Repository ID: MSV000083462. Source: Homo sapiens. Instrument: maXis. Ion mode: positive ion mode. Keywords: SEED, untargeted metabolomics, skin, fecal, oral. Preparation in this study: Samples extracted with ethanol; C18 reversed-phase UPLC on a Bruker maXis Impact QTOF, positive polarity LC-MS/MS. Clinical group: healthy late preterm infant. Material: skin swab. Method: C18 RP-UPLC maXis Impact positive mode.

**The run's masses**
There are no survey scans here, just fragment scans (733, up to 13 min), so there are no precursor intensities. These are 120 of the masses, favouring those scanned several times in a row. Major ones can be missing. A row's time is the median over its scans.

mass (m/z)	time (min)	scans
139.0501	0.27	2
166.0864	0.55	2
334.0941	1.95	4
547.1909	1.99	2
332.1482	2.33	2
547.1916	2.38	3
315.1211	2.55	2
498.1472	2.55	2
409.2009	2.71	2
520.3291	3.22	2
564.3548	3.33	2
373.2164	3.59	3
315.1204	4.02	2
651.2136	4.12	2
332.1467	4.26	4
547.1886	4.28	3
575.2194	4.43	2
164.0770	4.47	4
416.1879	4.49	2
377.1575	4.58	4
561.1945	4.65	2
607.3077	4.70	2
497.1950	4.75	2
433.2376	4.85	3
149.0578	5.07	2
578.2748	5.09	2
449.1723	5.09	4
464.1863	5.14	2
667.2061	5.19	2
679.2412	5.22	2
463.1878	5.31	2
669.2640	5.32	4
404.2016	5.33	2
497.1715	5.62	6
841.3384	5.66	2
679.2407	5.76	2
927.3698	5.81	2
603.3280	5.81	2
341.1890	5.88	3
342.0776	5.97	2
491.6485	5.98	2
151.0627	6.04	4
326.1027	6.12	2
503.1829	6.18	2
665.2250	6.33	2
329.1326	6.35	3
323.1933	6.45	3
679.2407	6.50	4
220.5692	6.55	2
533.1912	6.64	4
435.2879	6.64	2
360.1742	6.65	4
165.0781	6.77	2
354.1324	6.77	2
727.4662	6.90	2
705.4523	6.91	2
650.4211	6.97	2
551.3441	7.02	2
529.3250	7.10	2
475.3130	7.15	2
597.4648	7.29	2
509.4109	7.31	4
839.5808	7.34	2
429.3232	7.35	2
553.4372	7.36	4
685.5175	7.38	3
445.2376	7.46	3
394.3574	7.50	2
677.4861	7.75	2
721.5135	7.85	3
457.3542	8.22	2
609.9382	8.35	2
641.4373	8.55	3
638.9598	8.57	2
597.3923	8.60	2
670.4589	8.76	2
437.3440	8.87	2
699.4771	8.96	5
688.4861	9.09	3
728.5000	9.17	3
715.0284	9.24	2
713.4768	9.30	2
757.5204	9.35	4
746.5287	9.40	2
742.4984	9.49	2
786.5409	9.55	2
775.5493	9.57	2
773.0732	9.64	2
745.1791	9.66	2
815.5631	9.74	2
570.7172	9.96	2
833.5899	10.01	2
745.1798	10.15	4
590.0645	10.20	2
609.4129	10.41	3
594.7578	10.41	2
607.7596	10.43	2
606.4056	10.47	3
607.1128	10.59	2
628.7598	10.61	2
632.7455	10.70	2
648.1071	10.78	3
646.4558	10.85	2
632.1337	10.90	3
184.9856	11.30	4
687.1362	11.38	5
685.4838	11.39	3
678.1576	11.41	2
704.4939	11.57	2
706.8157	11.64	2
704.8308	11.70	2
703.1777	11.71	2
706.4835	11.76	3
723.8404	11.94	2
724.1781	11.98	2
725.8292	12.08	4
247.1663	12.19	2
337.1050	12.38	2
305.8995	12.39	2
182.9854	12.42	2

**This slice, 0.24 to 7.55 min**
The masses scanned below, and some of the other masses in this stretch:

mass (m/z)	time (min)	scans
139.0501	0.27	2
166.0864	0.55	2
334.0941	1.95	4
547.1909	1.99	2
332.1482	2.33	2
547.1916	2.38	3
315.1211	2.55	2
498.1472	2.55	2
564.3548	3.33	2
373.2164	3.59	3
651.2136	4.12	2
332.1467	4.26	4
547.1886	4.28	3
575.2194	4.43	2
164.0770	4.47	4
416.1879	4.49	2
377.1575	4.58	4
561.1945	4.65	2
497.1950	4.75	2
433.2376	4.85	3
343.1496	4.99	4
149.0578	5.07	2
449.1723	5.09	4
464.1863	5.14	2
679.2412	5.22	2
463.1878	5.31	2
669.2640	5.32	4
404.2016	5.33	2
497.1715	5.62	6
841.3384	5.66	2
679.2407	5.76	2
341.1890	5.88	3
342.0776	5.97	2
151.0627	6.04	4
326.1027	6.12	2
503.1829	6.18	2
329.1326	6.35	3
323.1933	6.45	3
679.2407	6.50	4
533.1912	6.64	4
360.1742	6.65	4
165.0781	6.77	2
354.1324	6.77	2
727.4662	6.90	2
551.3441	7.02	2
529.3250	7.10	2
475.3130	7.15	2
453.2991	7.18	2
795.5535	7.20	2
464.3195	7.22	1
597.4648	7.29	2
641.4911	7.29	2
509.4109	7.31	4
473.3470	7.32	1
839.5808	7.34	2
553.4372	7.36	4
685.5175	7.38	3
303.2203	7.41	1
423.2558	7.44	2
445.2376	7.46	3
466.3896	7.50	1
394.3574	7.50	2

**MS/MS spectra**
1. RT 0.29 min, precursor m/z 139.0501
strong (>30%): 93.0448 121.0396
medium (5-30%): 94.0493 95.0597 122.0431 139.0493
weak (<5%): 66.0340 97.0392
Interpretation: Urocanic acid, C6H6N2O2, [M+H]+, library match (level 2). SMILES O=C(O)C=Cc1c[nH]cn1 Isomers are not excluded.
Peaks:
m/z 66.0340 C4H4N+ loss of C2H3NO2
m/z 93.0448 C5H5N2+ loss of CH2O2
m/z 95.0597 C5H7N2+ loss of CO2
m/z 97.0392 C4H5N2O+ loss of C2H2O
m/z 121.0396 C6H5N2O+ loss of H2O
m/z 139.0493 C6H7N2O2+ precursor

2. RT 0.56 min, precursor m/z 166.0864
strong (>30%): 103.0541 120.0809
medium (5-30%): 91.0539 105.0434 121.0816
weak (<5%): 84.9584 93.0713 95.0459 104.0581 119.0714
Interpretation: Putatively Phenylalanine (C9H11NO2, [M+H]+): NC(Cc1ccccc1)C(=O)O Stereochemistry is not determined.
Peaks:
m/z 91.0539 C7H7+ benzyl/tropylium
m/z 93.0713 C7H9+ (piece *Cc1ccccc1)
m/z 103.0541 C8H7+ loss of CH5NO2
m/z 120.0809 C8H10N+ phenylalanine immonium

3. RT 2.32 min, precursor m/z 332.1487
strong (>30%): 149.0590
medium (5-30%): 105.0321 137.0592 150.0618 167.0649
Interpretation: C18H18O5, seen as [M+NH4]+; assigned to Diethylene glycol dibenzoate, O=C(OCCOCCOC(=O)c1ccccc1)c1ccccc1.
Ranked candidates for C18H18O5 [M+NH4]+:
Diethylene glycol dibenzoate, O=C(OCCOCCOC(=O)c1ccccc1)c1ccccc1 0.97
not listed 0.03
Peaks:
m/z 105.0321 C7H5O+ benzoyl
m/z 137.0592 C8H9O2+ (piece *COC(=O)c1ccccc1)
m/z 149.0590 C9H9O2+ (piece *CCOC(=O)c1ccccc1)

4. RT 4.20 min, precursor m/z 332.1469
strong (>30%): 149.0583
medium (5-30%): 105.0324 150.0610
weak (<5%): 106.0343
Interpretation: C18H18O5, seen as [M+NH4]+; assigned to Diethylene glycol dibenzoate, O=C(OCCOCCOC(=O)c1ccccc1)c1ccccc1.
Ranked candidates for C18H18O5 [M+NH4]+:
Diethylene glycol dibenzoate, O=C(OCCOCCOC(=O)c1ccccc1)c1ccccc1 0.97
not listed 0.03
Peaks:
m/z 105.0324 C7H5O+ benzoyl
m/z 149.0583 C9H9O2+ (piece *CCOC(=O)c1ccccc1)

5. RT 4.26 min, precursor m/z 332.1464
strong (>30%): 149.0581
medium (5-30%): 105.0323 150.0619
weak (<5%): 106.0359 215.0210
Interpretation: C18H18O5, seen as [M+NH4]+; assigned to Diethylene glycol dibenzoate, O=C(OCCOCCOC(=O)c1ccccc1)c1ccccc1. Class: Benzene and substituted derivatives.
Ranked candidates for C18H18O5 [M+NH4]+:
Diethylene glycol dibenzoate, O=C(OCCOCCOC(=O)c1ccccc1)c1ccccc1 0.97
not listed 0.03
Peaks:
m/z 105.0323 C7H5O+ benzoyl
m/z 149.0581 C9H9O2+ (piece *CCOC(=O)c1ccccc1)

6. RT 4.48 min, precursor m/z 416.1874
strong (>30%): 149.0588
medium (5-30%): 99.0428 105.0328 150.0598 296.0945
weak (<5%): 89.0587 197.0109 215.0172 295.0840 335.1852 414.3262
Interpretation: Ion C19H30NO9+, likely [M+NH4]+ of C19H26O9; structure open.
Ranked candidates for C19H26O9 [M+NH4]+:
O=C(O)CCC(=O)OCCOCCOCCOCCOC(=O)c1ccccc1 (in silico) 0.21
not listed 0.79
Peaks:
m/z 89.0587 C4H9O2+
m/z 99.0428 C5H7O2+
m/z 105.0328 C7H5O+
m/z 149.0588 C9H9O2+
m/z 215.0172 C8H7O7+

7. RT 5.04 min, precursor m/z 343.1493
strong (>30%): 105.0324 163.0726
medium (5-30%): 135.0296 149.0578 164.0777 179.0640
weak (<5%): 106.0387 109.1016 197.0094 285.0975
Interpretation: Candidate ion formulas, none certain: C15H23N2O7+, score 0.16.

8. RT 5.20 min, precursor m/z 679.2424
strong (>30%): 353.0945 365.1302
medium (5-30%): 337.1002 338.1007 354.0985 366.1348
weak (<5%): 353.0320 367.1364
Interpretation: Candidate ion formulas, none certain: C29H43O18+, score 0.34; C36H39O13+, score 0.15.

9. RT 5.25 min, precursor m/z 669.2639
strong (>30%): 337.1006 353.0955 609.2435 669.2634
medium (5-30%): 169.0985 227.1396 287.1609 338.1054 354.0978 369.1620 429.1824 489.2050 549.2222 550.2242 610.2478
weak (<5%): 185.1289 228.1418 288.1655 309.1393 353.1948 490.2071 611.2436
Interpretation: Mass differences fit C2H4O2 to 609.2435, C6H12O6 to 489.2050.

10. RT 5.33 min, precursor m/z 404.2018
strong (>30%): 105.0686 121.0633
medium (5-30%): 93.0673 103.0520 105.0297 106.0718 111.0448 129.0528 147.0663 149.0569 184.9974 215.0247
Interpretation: Ion C22H30NO6+, likely [M+NH4]+ of C22H26O6; structure open.
Ranked candidates for C22H26O6 [M+NH4]+:
Cc1ccc(C2OC3COC(c4ccc(C)cc4)OC3C(C(O)CO)O2)cc1 0.47
Cc1ccc(C2OCC(C(O)C(O)C3COC(c4ccc(C)cc4)O3)O2)cc1 0.09
Cc1ccccc1C1OC2COC(c3ccccc3C)OC2C(C(O)CO)O1 0.04
Cc1ccc(C2OCC(C3OC(c4ccc(C)cc4)OC3C(O)CO)O2)cc1 0.03
not listed 0.37
Peaks:
m/z 105.0686 C8H9+
m/z 111.0448 C6H7O2+
m/z 121.0633 C8H9O+
m/z 147.0663 C6H11O4+

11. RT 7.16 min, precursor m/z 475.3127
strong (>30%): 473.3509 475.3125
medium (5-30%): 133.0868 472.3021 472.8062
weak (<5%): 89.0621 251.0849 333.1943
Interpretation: Tentative composition C27H43N2O5+. The call may need more than this one scan. Some main peaks are unassigned, so the spectrum may be mixed.

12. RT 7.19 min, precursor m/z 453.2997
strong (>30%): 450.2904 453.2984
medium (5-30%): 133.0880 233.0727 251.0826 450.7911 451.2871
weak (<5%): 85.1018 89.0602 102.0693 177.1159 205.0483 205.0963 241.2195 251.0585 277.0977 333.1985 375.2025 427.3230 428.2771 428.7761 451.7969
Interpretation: Tentative composition C27H42NaO4+. Another ion of the same compound would help confirm this.

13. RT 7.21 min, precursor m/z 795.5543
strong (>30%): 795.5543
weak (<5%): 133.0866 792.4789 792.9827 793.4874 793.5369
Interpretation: Tentative composition C39H80NaO14+. Another ion of the same compound would help confirm this.

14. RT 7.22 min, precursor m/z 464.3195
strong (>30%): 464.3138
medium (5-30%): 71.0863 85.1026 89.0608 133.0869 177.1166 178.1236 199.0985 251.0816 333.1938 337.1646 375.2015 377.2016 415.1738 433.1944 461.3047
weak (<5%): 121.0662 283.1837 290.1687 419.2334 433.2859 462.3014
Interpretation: Fragments with one fitting formula: 89.0608 C4H9O2+, 85.1026 C6H13+, 71.0863 C5H11+.

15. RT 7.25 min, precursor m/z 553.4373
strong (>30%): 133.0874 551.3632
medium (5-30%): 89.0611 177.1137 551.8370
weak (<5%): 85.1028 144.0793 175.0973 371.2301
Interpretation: Ion C29H61O9+, likely [M+H]+ of C29H60O9; structure open. Some main peaks are unassigned, so the spectrum may be mixed.

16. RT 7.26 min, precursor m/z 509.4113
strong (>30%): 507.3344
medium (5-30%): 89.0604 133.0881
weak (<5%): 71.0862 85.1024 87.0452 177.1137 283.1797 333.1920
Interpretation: Tentative composition C27H57O8+. This scan alone may not settle the call. Some main peaks are unassigned, so the spectrum may be mixed.

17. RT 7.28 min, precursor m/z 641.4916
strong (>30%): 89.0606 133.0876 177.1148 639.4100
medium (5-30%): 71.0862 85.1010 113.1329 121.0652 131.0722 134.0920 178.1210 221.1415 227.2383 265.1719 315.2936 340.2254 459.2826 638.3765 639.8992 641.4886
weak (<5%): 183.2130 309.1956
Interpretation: Ion C33H69O11+, likely [M+H]+ of C33H68O11; structure open. Class: Organooxygen compounds. This scan alone may not settle the call.
Ranked candidates for C33H68O11 [M+H]+:
C13-Alcohol-10-ethoxylate, CCCCCCCCCCCCCOCCOCCOCCOCCOCCOCCOCCOCCOCCOCCO 0.24
not listed 0.76
Peaks:
m/z 71.0862 C5H11+
m/z 85.1010 C6H13+
m/z 89.0606 C4H9O2+
m/z 113.1329 C8H17+
m/z 121.0652 C8H9O+
m/z 131.0722 C6H11O3+
m/z 133.0876 C6H13O3+
m/z 183.2130 C13H27+
m/z 227.2383 C15H31O+
m/z 315.2936 C19H39O3+
m/z 459.2826 C20H43O11+
m/z 641.4886 C33H69O11+ precursor

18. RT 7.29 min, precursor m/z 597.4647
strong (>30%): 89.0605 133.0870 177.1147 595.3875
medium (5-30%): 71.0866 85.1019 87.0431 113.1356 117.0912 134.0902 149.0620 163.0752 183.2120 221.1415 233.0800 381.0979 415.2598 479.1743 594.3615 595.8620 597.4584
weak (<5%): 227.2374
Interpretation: Ion C31H65O10+, likely [M+H]+ of C31H64O10; structure open. This scan alone may not settle the call.
Ranked candidates for C31H64O10 [M+H]+:
CCCCCCCCCCCCCOCCOCCOCCOCCOCCOCCOCCOCCOCCO 0.19
CC(C)CCCCCCCCCCOCCOCCOCCOCCOCCOCCOCCOCCOCCO 0.03
not listed 0.78
Peaks:
m/z 71.0866 C5H11+
m/z 85.1019 C6H13+
m/z 87.0431 C4H7O2+
m/z 89.0605 C4H9O2+
m/z 117.0912 C6H13O2+
m/z 133.0870 C6H13O3+
m/z 163.0752 C10H11O2+
m/z 183.2120 C13H27+
m/z 227.2374 C15H31O+
m/z 597.4584 C31H65O10+ precursor

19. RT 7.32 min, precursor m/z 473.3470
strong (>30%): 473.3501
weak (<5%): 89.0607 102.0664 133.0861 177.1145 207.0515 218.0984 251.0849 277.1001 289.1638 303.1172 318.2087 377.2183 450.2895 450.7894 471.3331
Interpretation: Ion C24H50NaO7+, likely [M+Na]+ of C24H50O7; structure open. This scan alone may not settle the call.
Ranked candidates for C24H50O7 [M+Na]+:
Hexaethylene glycol monododecyl ether, CCCCCCCCCCCCOCCOCCOCCOCCOCCOCCO 0.33
not listed 0.67
Peaks:
m/z 289.1638 C12H26NaO6+
m/z 473.3501 C24H50NaO7+ precursor

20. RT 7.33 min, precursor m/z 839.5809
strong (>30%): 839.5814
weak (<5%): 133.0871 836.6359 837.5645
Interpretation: Tentative composition C41H84NaO15+. This scan alone may not settle the call.

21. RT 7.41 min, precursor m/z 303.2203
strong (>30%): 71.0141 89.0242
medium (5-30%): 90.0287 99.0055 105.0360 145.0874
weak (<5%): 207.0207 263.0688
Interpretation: Tentative composition C16H31O5+. This scan alone may not settle the call.
Ranked candidates for C16H30O5 [M+H]+:
dibutyl 2-butoxybutanedioate, CCCCOC(=O)CC(OCCCC)C(=O)OCCCC 0.37
bis(2-methylpropyl) 2-(2-methylpropoxy)butanedioate, CC(C)COC(=O)CC(OCC(C)C)C(=O)OCC(C)C 0.06
not listed 0.57
Peaks:
m/z 71.0141 C3H3O2+
m/z 89.0242 C3H5O3+
m/z 145.0874 C7H13O3+

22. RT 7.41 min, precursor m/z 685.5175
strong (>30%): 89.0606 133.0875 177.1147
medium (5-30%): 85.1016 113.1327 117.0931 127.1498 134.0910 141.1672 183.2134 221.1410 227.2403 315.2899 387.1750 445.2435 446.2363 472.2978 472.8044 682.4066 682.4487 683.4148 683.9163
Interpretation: Tentative composition C35H73O12+. This scan alone may not settle the call.
Ranked candidates for C35H72O12 [M+H]+:
CCCCCCCCCCCCCOCCOCCOCCOCCOCCOCCOCCOCCOCCOCCOCCO 0.20
not listed 0.80
Peaks:
m/z 85.1016 C6H13+
m/z 89.0606 C4H9O2+
m/z 113.1327 C8H17+
m/z 117.0931 C6H13O2+
m/z 127.1498 C9H19+
m/z 133.0875 C6H13O3+
m/z 221.1410 C10H21O5+
m/z 315.2899 C19H39O3+

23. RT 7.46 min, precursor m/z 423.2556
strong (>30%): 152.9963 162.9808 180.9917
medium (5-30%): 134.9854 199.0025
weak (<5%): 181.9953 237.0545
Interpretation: Ion C20H40O7P+, likely [M+H]+ of C20H39O7P; structure open. This scan alone may not settle the call.
Ranked candidates for C20H39O7P [M+H]+:
dibutyl 2-dibutoxyphosphorylbutanedioate, CCCCOC(=O)CC(C(=O)OCCCC)P(=O)(OCCCC)OCCCC 0.45
not listed 0.55
Peaks:
m/z 134.9854 C3H4O4P+
m/z 152.9963 C3H6O5P+
m/z 162.9808 C4H4O5P+
m/z 180.9917 C4H6O6P+

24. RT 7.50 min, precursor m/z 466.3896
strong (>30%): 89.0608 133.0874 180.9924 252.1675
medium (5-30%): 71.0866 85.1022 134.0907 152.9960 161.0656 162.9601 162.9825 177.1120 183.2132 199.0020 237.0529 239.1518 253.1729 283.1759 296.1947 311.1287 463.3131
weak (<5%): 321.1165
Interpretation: Fragments with one fitting formula: 89.0608 C4H9O2+, 85.1022 C6H13+, 71.0866 C5H11+.

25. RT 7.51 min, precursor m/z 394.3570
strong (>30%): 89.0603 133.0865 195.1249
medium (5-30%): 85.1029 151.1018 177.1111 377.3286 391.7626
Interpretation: Ion C21H48NO5+, likely [M+NH4]+ of C21H44O5; structure open. This scan alone may not settle the call.
Ranked candidates for C21H44O5 [M+NH4]+:
2-[2-[2-(2-tridecoxyethoxy)ethoxy]ethoxy]ethanol, CCCCCCCCCCCCCOCCOCCOCCOCCO 0.12
2-[2-[2-(2-tridecan-7-yloxyethoxy)ethoxy]ethoxy]ethanol, CCCCCCC(CCCCCC)OCCOCCOCCOCCO 0.06
CCCCCCCCCCCC(C)OCCOCCOCCOCCO (in silico) 0.04
not listed 0.78
Peaks:
m/z 85.1029 C6H13+
m/z 195.1249 C8H19O5+
m/z 377.3286 C21H45O5+ loss of NH3

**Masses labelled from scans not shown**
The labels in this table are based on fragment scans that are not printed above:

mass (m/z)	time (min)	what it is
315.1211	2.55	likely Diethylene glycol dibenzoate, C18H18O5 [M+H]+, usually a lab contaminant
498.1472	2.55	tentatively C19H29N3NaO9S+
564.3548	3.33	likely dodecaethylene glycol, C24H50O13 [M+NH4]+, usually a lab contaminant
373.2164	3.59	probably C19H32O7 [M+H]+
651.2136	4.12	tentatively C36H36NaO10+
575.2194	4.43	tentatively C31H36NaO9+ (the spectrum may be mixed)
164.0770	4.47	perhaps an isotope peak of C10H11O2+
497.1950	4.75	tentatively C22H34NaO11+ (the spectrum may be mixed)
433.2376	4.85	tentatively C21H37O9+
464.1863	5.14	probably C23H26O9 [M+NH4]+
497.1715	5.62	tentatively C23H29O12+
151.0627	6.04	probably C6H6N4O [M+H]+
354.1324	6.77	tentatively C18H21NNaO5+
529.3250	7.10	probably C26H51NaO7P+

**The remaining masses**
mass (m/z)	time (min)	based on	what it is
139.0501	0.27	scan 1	putatively Urocanic acid, C6H6N2O2 [M+H]+
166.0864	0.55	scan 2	putatively Phenylalanine, C9H11NO2 [M+H]+
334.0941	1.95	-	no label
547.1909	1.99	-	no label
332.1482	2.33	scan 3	Diethylene glycol dibenzoate, C18H18O5 [M+NH4]+, usually a lab contaminant
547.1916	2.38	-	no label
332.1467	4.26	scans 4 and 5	Diethylene glycol dibenzoate, C18H18O5 [M+NH4]+, usually a lab contaminant
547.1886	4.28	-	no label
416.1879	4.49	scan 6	probably C19H26O9 [M+NH4]+
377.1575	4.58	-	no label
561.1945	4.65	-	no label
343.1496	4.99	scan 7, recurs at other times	no label (perhaps background, or a peak's tail)
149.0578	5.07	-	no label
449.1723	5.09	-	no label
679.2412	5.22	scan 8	no label
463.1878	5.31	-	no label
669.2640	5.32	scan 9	no label
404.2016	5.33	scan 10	probably C22H26O6 [M+NH4]+
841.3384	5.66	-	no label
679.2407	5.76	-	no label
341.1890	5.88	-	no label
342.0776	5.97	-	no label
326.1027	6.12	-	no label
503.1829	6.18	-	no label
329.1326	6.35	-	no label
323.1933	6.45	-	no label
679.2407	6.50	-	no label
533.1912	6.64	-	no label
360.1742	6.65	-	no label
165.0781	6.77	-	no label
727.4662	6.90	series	likely a PEG-type polymer or detergent, in a series with steps of C2H4O
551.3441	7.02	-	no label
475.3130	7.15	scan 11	tentatively C27H43N2O5+ (the spectrum may be mixed)
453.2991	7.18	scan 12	tentatively C27H42NaO4+, in a PEG-type series, so probably a contaminant
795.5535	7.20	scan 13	tentatively C39H80NaO14+
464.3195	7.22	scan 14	no label
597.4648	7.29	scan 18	probably C31H64O10 [M+H]+, in a PEG-type series, so probably a contaminant
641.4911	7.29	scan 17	probably C33H68O11 [M+H]+, in a PEG-type series, so probably a contaminant
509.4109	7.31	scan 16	tentatively C27H57O8+ (the spectrum may be mixed), in a PEG-type series, so probably a contaminant
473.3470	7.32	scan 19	probably C24H50O7 [M+Na]+
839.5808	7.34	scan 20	tentatively C41H84NaO15+
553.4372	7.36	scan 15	probably C29H60O9 [M+H]+ (the spectrum may be mixed), in a PEG-type series, so probably a contaminant
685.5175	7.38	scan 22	tentatively C35H73O12+, in a PEG-type series, so probably a contaminant
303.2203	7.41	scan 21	tentatively C16H31O5+
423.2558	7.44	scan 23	probably C20H39O7P [M+H]+
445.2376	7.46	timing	probably [M+Na]+ of the molecule that gives 423.2558 (C20H39O7P)
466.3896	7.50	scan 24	no label
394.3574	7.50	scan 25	probably C21H44O5 [M+NH4]+

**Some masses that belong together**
- At 7.44 min, 2 masses probably come from one molecule, C20H39O7P: 423.2558 [M+H]+ and 445.2376 [M+Na]+.